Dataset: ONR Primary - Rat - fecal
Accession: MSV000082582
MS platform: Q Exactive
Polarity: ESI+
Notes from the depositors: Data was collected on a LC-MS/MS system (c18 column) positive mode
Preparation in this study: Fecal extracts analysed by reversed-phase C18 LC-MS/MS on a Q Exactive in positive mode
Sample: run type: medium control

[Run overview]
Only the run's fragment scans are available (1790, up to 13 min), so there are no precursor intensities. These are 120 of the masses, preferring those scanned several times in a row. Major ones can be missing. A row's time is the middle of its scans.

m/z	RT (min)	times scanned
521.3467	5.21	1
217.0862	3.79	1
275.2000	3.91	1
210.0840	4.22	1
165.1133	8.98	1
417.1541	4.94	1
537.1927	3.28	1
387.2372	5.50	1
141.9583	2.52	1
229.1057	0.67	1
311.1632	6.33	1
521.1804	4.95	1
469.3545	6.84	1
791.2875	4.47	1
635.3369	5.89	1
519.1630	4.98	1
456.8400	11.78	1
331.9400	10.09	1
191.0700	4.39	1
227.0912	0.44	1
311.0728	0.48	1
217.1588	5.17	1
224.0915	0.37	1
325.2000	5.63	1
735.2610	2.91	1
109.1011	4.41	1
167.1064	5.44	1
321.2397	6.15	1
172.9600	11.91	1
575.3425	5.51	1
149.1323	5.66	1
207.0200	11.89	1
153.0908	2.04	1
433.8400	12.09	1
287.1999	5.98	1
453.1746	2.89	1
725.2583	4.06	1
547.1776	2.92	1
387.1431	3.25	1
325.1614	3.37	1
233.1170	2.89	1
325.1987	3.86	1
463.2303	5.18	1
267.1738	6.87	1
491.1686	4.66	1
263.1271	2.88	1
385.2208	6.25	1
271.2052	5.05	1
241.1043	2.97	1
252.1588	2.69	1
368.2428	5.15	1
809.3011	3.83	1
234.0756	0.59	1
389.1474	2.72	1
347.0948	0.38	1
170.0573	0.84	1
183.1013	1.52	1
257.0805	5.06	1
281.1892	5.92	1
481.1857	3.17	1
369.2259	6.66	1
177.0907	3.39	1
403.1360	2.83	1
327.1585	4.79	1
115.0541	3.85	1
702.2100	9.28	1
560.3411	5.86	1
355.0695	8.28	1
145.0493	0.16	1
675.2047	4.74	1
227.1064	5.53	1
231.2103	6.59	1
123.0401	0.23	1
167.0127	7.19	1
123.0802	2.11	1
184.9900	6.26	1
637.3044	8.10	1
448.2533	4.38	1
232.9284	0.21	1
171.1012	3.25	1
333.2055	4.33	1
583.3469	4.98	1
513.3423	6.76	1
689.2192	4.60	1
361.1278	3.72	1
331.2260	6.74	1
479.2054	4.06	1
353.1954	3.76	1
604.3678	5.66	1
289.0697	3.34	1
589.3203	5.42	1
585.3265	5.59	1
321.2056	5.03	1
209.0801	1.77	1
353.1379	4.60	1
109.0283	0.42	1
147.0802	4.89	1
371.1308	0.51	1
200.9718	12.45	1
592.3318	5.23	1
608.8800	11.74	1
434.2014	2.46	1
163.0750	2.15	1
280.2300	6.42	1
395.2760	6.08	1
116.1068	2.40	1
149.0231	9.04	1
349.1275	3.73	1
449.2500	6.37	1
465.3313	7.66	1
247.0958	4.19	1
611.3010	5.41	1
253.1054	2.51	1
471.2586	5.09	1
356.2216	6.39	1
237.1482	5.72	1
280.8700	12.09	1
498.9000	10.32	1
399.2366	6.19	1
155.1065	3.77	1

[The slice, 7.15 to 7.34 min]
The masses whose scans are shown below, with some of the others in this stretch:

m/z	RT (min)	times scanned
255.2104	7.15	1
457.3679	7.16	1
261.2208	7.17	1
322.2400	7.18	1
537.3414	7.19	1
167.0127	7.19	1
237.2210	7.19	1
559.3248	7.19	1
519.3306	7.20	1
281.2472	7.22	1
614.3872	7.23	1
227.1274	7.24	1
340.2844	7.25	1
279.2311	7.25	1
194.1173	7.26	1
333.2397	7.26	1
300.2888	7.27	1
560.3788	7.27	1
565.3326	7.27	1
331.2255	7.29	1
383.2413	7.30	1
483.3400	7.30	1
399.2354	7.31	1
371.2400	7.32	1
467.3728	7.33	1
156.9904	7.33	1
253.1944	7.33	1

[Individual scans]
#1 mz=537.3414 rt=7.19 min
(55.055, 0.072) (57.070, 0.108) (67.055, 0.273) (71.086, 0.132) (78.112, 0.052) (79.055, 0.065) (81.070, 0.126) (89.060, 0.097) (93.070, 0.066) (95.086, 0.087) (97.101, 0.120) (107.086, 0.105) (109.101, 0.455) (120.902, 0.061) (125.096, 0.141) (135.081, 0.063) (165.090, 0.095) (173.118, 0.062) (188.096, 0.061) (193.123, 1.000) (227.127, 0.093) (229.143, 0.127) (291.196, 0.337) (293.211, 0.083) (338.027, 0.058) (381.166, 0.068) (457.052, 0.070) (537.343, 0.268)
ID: Tentative composition C30H49O8+.
Annotated peaks:
- 537.343 C30H49O8+ (precursor)
- 293.211 C18H29O3+
- 291.196 C18H27O3+
- 229.143 C12H21O4+
- 227.127 C12H19O4+
- 193.123 C12H17O2+
- 173.118 C9H17O3+
- 165.090 C10H13O2+
- 135.081 C9H11O+
- 125.096 C8H13O+
- 109.101 C8H13+
- 107.086 C8H11+
- 97.101 C7H13+
- 95.086 C7H11+
- 93.070 C7H9+
- 81.070 C6H9+
- 79.055 C6H7+
- 71.086 C5H11+
- 67.055 C5H7+
- 57.070 C4H9+
- 55.055 C4H7+

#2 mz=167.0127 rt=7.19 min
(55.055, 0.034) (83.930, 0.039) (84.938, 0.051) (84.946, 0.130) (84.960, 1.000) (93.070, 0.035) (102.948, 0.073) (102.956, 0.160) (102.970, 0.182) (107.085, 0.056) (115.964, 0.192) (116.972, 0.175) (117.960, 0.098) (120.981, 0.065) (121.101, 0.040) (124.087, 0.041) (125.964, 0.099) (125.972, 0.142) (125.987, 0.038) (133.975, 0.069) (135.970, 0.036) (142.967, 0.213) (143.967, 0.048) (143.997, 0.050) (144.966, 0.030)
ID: Likely inorganic or metal-containing ion.

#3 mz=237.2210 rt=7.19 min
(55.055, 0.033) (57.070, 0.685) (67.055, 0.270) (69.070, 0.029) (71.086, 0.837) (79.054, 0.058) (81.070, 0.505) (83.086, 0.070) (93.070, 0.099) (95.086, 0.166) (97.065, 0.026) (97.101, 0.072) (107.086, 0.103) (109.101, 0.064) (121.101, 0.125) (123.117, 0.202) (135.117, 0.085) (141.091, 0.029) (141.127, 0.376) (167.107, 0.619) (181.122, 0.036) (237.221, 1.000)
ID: The ion is C16H29O+.
Annotated peaks:
- 237.221 C16H29O+ (precursor)
- 141.127 C9H17O+ (loss of C7H12)
- 135.117 C10H15+ (loss of C6H14O)
- 123.117 C9H15+ (loss of C7H14O)
- 121.101 C9H13+ (loss of C7H16O)
- 109.101 C8H13+ (loss of C8H16O)
- 107.086 C8H11+ (loss of C8H18O)
- 97.101 C7H13+ (loss of C9H16O)
- 95.086 C7H11+ (loss of C9H18O)
- 93.070 C7H9+ (loss of C9H20O)
- 83.086 C6H11+ (loss of C10H18O)
- 81.070 C6H9+ (loss of C10H20O)
- 79.054 C6H7+ (loss of C10H22O)
- 71.086 C5H11+ (loss of C11H18O)
- 67.055 C5H7+ (loss of C11H22O)
- 57.070 C4H9+ (loss of C12H20O)

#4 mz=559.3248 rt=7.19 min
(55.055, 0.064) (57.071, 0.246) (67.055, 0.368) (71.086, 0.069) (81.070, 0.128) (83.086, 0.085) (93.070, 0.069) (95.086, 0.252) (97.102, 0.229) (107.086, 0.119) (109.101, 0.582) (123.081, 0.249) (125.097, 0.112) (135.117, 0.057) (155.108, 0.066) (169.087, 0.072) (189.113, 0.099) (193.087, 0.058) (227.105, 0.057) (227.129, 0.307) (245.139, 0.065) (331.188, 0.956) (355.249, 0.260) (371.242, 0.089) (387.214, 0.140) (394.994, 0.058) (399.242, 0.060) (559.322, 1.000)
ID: Tentative composition C30H48NaO8+. This ion alone may not settle the call.
Annotated peaks:
- 559.322 C30H48NaO8+ (precursor)
- 387.214 C21H32NaO5+ (loss of C9H16O3)
- 371.242 C20H35O6+ (loss of C10H13NaO2)
- 331.188 C18H28NaO4+
- 245.139 C12H21O5+
- 227.129 C12H19O4+
- 227.105 C13H16NaO2+
- 189.113 C9H17O4+
- 169.087 C9H13O3+
- 135.117 C10H15+
- 125.097 C8H13O+
- 123.081 C8H11O+
- 109.101 C8H13+
- 107.086 C8H11+
- 97.102 C7H13+
- 95.086 C7H11+
- 93.070 C7H9+
- 83.086 C6H11+
- 81.070 C6H9+
- 71.086 C5H11+
- 67.055 C5H7+
- 57.071 C4H9+
- 55.055 C4H7+

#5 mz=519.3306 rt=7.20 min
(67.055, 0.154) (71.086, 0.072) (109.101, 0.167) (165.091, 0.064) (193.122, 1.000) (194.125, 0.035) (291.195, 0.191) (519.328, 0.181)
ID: Tentative composition C30H47O7+. This ion alone may not settle the call.
Annotated peaks:
- 519.328 C30H47O7+ (precursor)
- 291.195 C18H27O3+
- 193.122 C12H17O2+
- 165.091 C10H13O2+
- 109.101 C8H13+
- 71.086 C5H11+
- 67.055 C5H7+

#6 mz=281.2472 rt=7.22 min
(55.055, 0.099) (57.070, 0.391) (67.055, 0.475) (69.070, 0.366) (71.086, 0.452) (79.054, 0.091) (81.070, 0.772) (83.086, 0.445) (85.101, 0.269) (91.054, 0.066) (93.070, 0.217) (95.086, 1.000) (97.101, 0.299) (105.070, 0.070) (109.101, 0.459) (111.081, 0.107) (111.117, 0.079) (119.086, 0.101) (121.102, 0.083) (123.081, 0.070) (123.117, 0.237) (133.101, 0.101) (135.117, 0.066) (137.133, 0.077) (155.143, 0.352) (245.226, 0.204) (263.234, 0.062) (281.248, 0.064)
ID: The ion is C18H33O2+.
Annotated peaks:
- 281.248 C18H33O2+ (precursor)
- 245.226 C18H29+ (loss of 2 H2O)
- 155.143 C10H19O+ (loss of C8H14O)
- 137.133 C10H17+ (loss of C8H16O2)
- 135.117 C10H15+ (loss of C8H18O2)
- 133.101 C10H13+
- 123.117 C9H15+ (loss of C9H18O2)
- 123.081 C8H11O+ (loss of C10H22O)
- 121.102 C9H13+ (loss of C9H20O2)
- 119.086 C9H11+
- 111.117 C8H15+ (loss of C10H18O2)
- 111.081 C7H11O+ (loss of C11H22O)
- 109.101 C8H13+ (loss of C10H20O2)
- 105.070 C8H9+
- 97.101 C7H13+ (loss of C11H20O2)
- 95.086 C7H11+ (loss of C11H22O2)
- 93.070 C7H9+ (loss of C11H24O2)
- 91.054 C7H7+
- 85.101 C6H13+ (loss of C12H20O2)
- 83.086 C6H11+ (loss of C12H22O2)
- 81.070 C6H9+
- 79.054 C6H7+
- 71.086 C5H11+
- 69.070 C5H9+
- 67.055 C5H7+
- 57.070 C4H9+
- 55.055 C4H7+

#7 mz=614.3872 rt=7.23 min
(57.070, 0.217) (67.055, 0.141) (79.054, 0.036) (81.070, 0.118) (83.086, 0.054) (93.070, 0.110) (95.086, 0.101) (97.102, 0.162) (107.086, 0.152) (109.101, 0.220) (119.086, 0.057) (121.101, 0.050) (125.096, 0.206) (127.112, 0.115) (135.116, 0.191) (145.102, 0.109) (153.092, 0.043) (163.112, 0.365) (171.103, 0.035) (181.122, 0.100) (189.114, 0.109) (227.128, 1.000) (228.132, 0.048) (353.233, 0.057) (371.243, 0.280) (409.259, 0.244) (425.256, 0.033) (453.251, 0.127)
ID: Low-mass fragments fit 163.112 C11H15O+, 135.116 C10H15+, 127.112 C8H15O+, 125.096 C8H13O+, 121.101 C9H13+, 119.086 C9H11+, 109.101 C8H13+, 107.086 C8H11+, 97.102 C7H13+, 95.086 C7H11+, 93.070 C7H9+, 83.086 C6H11+, 81.070 C6H9+, 57.070 C4H9+. Formula: undetermined. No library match.

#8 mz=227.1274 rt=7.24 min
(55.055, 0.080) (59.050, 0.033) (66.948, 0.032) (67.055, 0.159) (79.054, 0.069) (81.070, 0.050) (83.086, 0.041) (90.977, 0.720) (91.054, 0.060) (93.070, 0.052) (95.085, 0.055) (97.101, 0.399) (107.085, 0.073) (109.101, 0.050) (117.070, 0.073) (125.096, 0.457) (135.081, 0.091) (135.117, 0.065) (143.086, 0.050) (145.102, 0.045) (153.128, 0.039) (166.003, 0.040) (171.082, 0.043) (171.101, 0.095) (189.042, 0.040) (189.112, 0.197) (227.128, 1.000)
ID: The ion is C12H19O4+.
Annotated peaks:
- 227.128 C12H19O4+ (precursor)
- 189.112 C9H17O4+ (loss of C3H2)
- 171.101 C9H15O3+ (loss of C3H4O)
- 153.128 C10H17O+ (loss of C2H2O3)
- 145.102 C11H13+
- 143.086 C11H11+
- 135.117 C10H15+ (loss of C2H4O4)
- 135.081 C9H11O+ (loss of C3H8O3)
- 125.096 C8H13O+ (loss of C4H6O3)
- 117.070 C9H9+
- 109.101 C8H13+ (loss of C4H6O4)
- 107.085 C8H11+ (loss of C4H8O4)
- 97.101 C7H13+ (loss of C5H6O4)
- 95.085 C7H11+ (loss of C5H8O4)
- 93.070 C7H9+ (loss of C5H10O4)
- 91.054 C7H7+ (loss of C5H12O4)
- 83.086 C6H11+ (loss of C6H8O4)
- 81.070 C6H9+ (loss of C6H10O4)
- 79.054 C6H7+ (loss of C6H12O4)
- 67.055 C5H7+ (loss of C7H12O4)
- 59.050 C3H7O+ (loss of C9H12O3)
- 55.055 C4H7+ (loss of C8H12O4)

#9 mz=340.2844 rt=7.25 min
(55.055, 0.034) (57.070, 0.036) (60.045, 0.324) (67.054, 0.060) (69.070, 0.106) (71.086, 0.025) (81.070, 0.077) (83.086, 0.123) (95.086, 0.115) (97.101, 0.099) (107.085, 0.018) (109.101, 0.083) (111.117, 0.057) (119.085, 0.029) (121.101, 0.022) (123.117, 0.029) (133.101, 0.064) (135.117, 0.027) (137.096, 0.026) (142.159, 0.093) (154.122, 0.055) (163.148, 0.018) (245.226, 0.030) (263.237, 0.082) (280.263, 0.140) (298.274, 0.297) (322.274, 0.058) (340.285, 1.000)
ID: The ion is C20H38NO3+.
Annotated peaks:
- 340.285 C20H38NO3+ (precursor)
- 322.274 C20H36NO2+ (loss of H2O)
- 298.274 C18H36NO2+ (loss of C2H2O)
- 280.263 C18H34NO+ (loss of C2H4O2)
- 263.237 C18H31O+ (loss of C2H7NO2)
- 245.226 C18H29+
- 163.148 C12H19+ (loss of C8H19NO3)
- 154.122 C9H16NO+ (loss of C11H22O2)
- 142.159 C9H20N+ (loss of C11H18O3)
- 137.096 C9H13O+
- 135.117 C10H15+
- 133.101 C10H13+
- 123.117 C9H15+
- 121.101 C9H13+
- 119.085 C9H11+
- 111.117 C8H15+
- 109.101 C8H13+
- 107.085 C8H11+
- 97.101 C7H13+
- 95.086 C7H11+
- 83.086 C6H11+
- 81.070 C6H9+
- 71.086 C5H11+
- 69.070 C5H9+
- 67.054 C5H7+
- 60.045 C2H6NO+
- 57.070 C4H9+
- 55.055 C4H7+

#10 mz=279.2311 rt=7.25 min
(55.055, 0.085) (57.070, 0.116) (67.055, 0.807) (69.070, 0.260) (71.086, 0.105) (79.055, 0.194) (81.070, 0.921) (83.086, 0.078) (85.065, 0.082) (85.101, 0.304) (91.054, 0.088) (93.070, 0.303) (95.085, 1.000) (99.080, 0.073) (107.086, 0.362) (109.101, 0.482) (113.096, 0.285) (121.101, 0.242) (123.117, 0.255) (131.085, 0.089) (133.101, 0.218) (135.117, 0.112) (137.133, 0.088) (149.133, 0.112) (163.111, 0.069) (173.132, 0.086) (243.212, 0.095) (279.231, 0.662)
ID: The ion is C18H31O2+. Likely class: Fatty Acyls.
Annotated peaks:
- 279.231 C18H31O2+ (precursor)
- 243.212 C18H27+ (loss of 2 H2O)
- 163.111 C11H15O+ (loss of C7H16O)
- 149.133 C11H17+ (loss of C7H14O2)
- 137.133 C10H17+ (loss of C8H14O2)
- 135.117 C10H15+ (loss of C8H16O2)
- 133.101 C10H13+ (loss of C8H18O2)
- 131.085 C10H11+
- 123.117 C9H15+ (loss of C9H16O2)
- 121.101 C9H13+ (loss of C9H18O2)
- 113.096 C7H13O+ (loss of C11H18O)
- 109.101 C8H13+ (loss of C10H18O2)
- 107.086 C8H11+ (loss of C10H20O2)
- 99.080 C6H11O+ (loss of C12H20O)
- 95.085 C7H11+ (loss of C11H20O2)
- 93.070 C7H9+ (loss of C11H22O2)
- 91.054 C7H7+ (loss of C11H24O2)
- 85.101 C6H13+ (loss of C12H18O2)
- 85.065 C5H9O+ (loss of C13H22O)
- 83.086 C6H11+ (loss of C12H20O2)
- 81.070 C6H9+ (loss of C12H22O2)
- 79.055 C6H7+
- 71.086 C5H11+
- 69.070 C5H9+
- 67.055 C5H7+
- 57.070 C4H9+
- 55.055 C4H7+

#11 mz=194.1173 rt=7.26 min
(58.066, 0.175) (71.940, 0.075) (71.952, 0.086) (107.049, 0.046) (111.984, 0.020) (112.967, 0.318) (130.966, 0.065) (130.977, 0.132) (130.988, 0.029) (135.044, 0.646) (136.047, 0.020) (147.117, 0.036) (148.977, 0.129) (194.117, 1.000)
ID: C11H16NO2+; most likely C11H16NO2 as [M]+. No structure assigned.
Possible structures for C11H16NO2 [M]+ (probability):
- (4-carboxyphenyl)methyl-trimethylazanium, C[N+](C)(C)Cc1ccc(C(=O)O)cc1, p=53%
- none of these, p=47%
Annotated peaks:
- 194.117 C11H16NO2+ (precursor)
- 135.044 C8H7O2+ (loss of C3H9N)
- 107.049 C7H7O+ (loss of C4H9NO)
- 58.066 C3H8N+ (loss of C8H8O2)

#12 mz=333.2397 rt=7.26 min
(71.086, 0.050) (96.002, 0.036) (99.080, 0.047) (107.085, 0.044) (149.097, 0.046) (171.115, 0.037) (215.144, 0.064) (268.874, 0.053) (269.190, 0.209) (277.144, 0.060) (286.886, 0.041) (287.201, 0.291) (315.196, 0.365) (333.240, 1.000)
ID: Tentative composition C19H34NaO3+. This ion alone may not settle the call.

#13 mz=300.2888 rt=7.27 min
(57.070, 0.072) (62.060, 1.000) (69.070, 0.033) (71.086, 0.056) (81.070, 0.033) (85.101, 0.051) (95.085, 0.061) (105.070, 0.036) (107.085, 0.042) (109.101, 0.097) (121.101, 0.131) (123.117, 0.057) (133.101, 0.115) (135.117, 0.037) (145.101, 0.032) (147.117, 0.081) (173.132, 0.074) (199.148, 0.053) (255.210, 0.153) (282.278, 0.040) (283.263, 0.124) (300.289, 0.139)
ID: Fragments are those of a N-acylethanolamine. Mass fits NAE 16:0, C18H37NO2, as [M+H]+. Branching and the place of the chain on the backbone are not determined.
Annotated peaks:
- 300.289 C18H38NO2+ (precursor)
- 283.263 C18H35O2+ (loss of NH3)
- 282.278 C18H36NO+ (loss of H2O)
- 147.117 C11H15+
- 133.101 C10H13+
- 123.117 C9H15+
- 121.101 C9H13+
- 109.101 C8H13+
- 107.085 C8H11+
- 95.085 C7H11+
- 85.101 C6H13+
- 71.086 C5H11+
- 62.060 C2H8NO+
- 57.070 C4H9+

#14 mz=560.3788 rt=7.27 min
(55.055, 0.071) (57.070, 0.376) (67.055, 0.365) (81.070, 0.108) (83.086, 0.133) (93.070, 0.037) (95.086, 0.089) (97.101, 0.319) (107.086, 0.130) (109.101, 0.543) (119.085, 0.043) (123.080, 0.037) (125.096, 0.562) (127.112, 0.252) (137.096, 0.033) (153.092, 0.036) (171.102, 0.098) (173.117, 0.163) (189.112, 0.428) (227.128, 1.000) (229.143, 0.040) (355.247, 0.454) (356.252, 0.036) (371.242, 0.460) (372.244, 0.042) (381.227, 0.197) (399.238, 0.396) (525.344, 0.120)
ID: Tentative composition C29H54NO9+.
Annotated peaks:
- 399.238 C21H35O7+ (loss of C8H19NO2)
- 371.242 C20H35O6+ (loss of C9H19NO3)
- 355.247 C20H35O5+
- 227.128 C12H19O4+
- 189.112 C9H17O4+
- 173.117 C9H17O3+
- 171.102 C9H15O3+
- 127.112 C8H15O+
- 125.096 C8H13O+
- 119.085 C9H11+
- 109.101 C8H13+
- 107.086 C8H11+
- 97.101 C7H13+
- 95.086 C7H11+
- 83.086 C6H11+
- 81.070 C6H9+
- 67.055 C5H7+
- 57.070 C4H9+
- 55.055 C4H7+

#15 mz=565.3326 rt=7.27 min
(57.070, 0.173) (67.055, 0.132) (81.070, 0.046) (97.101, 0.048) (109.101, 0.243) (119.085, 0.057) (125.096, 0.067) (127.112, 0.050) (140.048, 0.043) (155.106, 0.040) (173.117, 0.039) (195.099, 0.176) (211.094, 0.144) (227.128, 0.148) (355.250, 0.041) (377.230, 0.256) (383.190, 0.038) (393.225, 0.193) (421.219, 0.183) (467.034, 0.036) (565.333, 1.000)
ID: Tentative composition C29H50NaO9+.
Annotated peaks:
- 565.333 C29H50NaO9+ (precursor)
- 421.219 C21H34NaO7+ (loss of C8H16O2)
- 393.225 C20H34NaO6+ (loss of C9H16O3)
- 377.230 C20H34NaO5+ (loss of C9H16O4)
- 227.128 C12H19O4+
- 211.094 C9H16NaO4+
- 195.099 C9H16NaO3+
- 173.117 C9H17O3+
- 155.106 C9H15O2+
- 127.112 C8H15O+
- 125.096 C8H13O+
- 119.085 C9H11+
- 109.101 C8H13+
- 97.101 C7H13+
- 81.070 C6H9+
- 67.055 C5H7+
- 57.070 C4H9+

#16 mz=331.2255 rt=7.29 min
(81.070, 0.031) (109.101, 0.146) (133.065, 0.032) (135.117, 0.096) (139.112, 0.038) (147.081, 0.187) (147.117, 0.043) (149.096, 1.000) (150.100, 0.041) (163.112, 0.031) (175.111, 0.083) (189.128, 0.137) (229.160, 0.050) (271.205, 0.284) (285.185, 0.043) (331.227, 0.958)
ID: C21H31O3+; most likely C21H30O3 as [M+H]+. No structure assigned.
Possible structures for C21H30O3 [M+H]+ (probability):
- COC(=O)C1(C)CCCC2(C)Oc3ccc(C(C)C)cc3CCC21, p=23%
- Totarol-19-Carboxylic Acid, Methyl Ester, COC(=O)C1(C)CCCC2(C)c3ccc(O)c(C(C)C)c3CCC12, p=7%
- COC(=O)C1(C)CCCC2(C)c3cc(O)c(C(C)C)cc3CCC12, p=6%
- CCCc1cc2c(cc1O)C1(C)CCCC(C)(C(=O)OC)C1CC2, p=6%
- none of these, p=58%
Annotated peaks:
- 331.227 C21H31O3+ (precursor)
- 285.185 C19H25O2+ (loss of C2H6O)
- 271.205 C19H27O+ (loss of C2H4O2)
- 189.128 C13H17O+ (loss of C8H14O2)
- 175.111 C12H15O+ (loss of C9H16O2)
- 149.096 C10H13O+ (loss of C11H18O2)
- 147.117 C11H15+ (loss of C10H16O3)
- 147.081 C10H11O+ (loss of C11H20O2)
- 135.117 C10H15+ (loss of C11H16O3)
- 109.101 C8H13+

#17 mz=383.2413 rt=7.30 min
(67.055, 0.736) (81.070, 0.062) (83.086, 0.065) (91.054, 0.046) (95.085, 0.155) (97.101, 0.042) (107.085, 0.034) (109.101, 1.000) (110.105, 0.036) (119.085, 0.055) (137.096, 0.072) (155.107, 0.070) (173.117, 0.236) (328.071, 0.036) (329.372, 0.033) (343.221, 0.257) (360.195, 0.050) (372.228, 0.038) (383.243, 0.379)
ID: Low-mass fragments fit 173.117 C9H17O3+, 155.107 C9H15O2+, 137.096 C9H13O+, 119.085 C9H11+, 109.101 C8H13+, 95.085 C7H11+, 83.086 C6H11+, 81.070 C6H9+, 67.055 C5H7+. Formula candidates: C21H35O6+, score 0.39. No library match.

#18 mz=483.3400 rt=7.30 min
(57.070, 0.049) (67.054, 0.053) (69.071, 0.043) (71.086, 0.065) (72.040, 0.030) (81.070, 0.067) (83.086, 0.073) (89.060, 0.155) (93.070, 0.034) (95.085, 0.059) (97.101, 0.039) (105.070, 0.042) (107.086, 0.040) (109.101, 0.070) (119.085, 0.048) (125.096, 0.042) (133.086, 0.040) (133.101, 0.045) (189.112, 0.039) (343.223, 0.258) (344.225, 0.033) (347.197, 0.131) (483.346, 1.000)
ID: Low-mass fragments fit 133.101 C10H13+, 133.086 C6H13O3+, 125.096 C8H13O+, 119.085 C9H11+, 109.101 C8H13+, 105.070 C8H9+, 97.101 C7H13+, 95.085 C7H11+, 93.070 C7H9+, 89.060 C4H9O2+, 83.086 C6H11+, 81.070 C6H9+, 71.086 C5H11+, 67.054 C5H7+, 57.070 C4H9+. Possible markers: 133.086 (polyethylene glycol unit), 89.060 (polyethylene glycol unit). Formula: undetermined. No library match.

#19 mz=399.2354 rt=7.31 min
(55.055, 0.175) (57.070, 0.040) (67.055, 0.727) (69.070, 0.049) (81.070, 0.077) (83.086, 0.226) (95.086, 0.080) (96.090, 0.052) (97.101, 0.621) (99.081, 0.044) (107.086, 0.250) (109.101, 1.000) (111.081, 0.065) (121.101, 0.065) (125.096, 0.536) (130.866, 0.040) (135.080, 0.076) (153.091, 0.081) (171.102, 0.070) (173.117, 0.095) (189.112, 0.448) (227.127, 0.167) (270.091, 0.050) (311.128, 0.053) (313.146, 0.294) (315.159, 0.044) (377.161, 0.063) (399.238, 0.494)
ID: The ion is C21H35O7+.
Annotated peaks:
- 399.238 C21H35O7+ (precursor)
- 315.159 C19H23O4+
- 227.127 C12H19O4+ (loss of C9H16O3)
- 189.112 C9H17O4+
- 173.117 C9H17O3+
- 171.102 C9H15O3+
- 153.091 C9H13O2+
- 135.080 C9H11O+
- 125.096 C8H13O+
- 121.101 C9H13+
- 111.081 C7H11O+
- 109.101 C8H13+
- 107.086 C8H11+
- 99.081 C6H11O+
- 97.101 C7H13+
- 95.086 C7H11+
- 83.086 C6H11+
- 81.070 C6H9+
- 69.070 C5H9+
- 67.055 C5H7+
- 55.055 C4H7+

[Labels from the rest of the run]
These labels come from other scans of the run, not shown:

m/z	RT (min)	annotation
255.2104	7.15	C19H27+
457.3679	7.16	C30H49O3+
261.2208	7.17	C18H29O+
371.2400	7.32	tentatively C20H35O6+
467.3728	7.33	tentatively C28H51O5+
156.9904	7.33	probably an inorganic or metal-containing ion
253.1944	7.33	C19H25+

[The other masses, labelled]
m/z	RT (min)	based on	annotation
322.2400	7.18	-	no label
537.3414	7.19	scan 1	tentatively C30H49O8+
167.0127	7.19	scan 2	probably an inorganic or metal-containing ion
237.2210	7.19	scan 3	C16H29O+
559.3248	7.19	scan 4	tentatively C30H48NaO8+
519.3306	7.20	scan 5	tentatively C30H47O7+
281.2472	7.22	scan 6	C18H33O2+
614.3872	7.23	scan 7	no label
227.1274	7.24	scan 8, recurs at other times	C12H19O4+ (perhaps background, or a peak's tail)
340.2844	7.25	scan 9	C20H38NO3+
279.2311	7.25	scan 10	C18H31O2+
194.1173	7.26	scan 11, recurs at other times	probably C11H16NO2 [M]+ (perhaps background, or a peak's tail)
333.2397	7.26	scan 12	tentatively C19H34NaO3+
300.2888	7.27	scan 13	NAE 16:0, C18H37NO2 [M+H]+
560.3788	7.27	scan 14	tentatively C29H54NO9+
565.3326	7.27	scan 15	tentatively C29H50NaO9+
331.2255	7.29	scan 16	probably C21H30O3 [M+H]+
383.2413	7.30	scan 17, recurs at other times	no label (perhaps background, or a peak's tail)
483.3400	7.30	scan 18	no label
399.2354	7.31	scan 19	C21H35O7+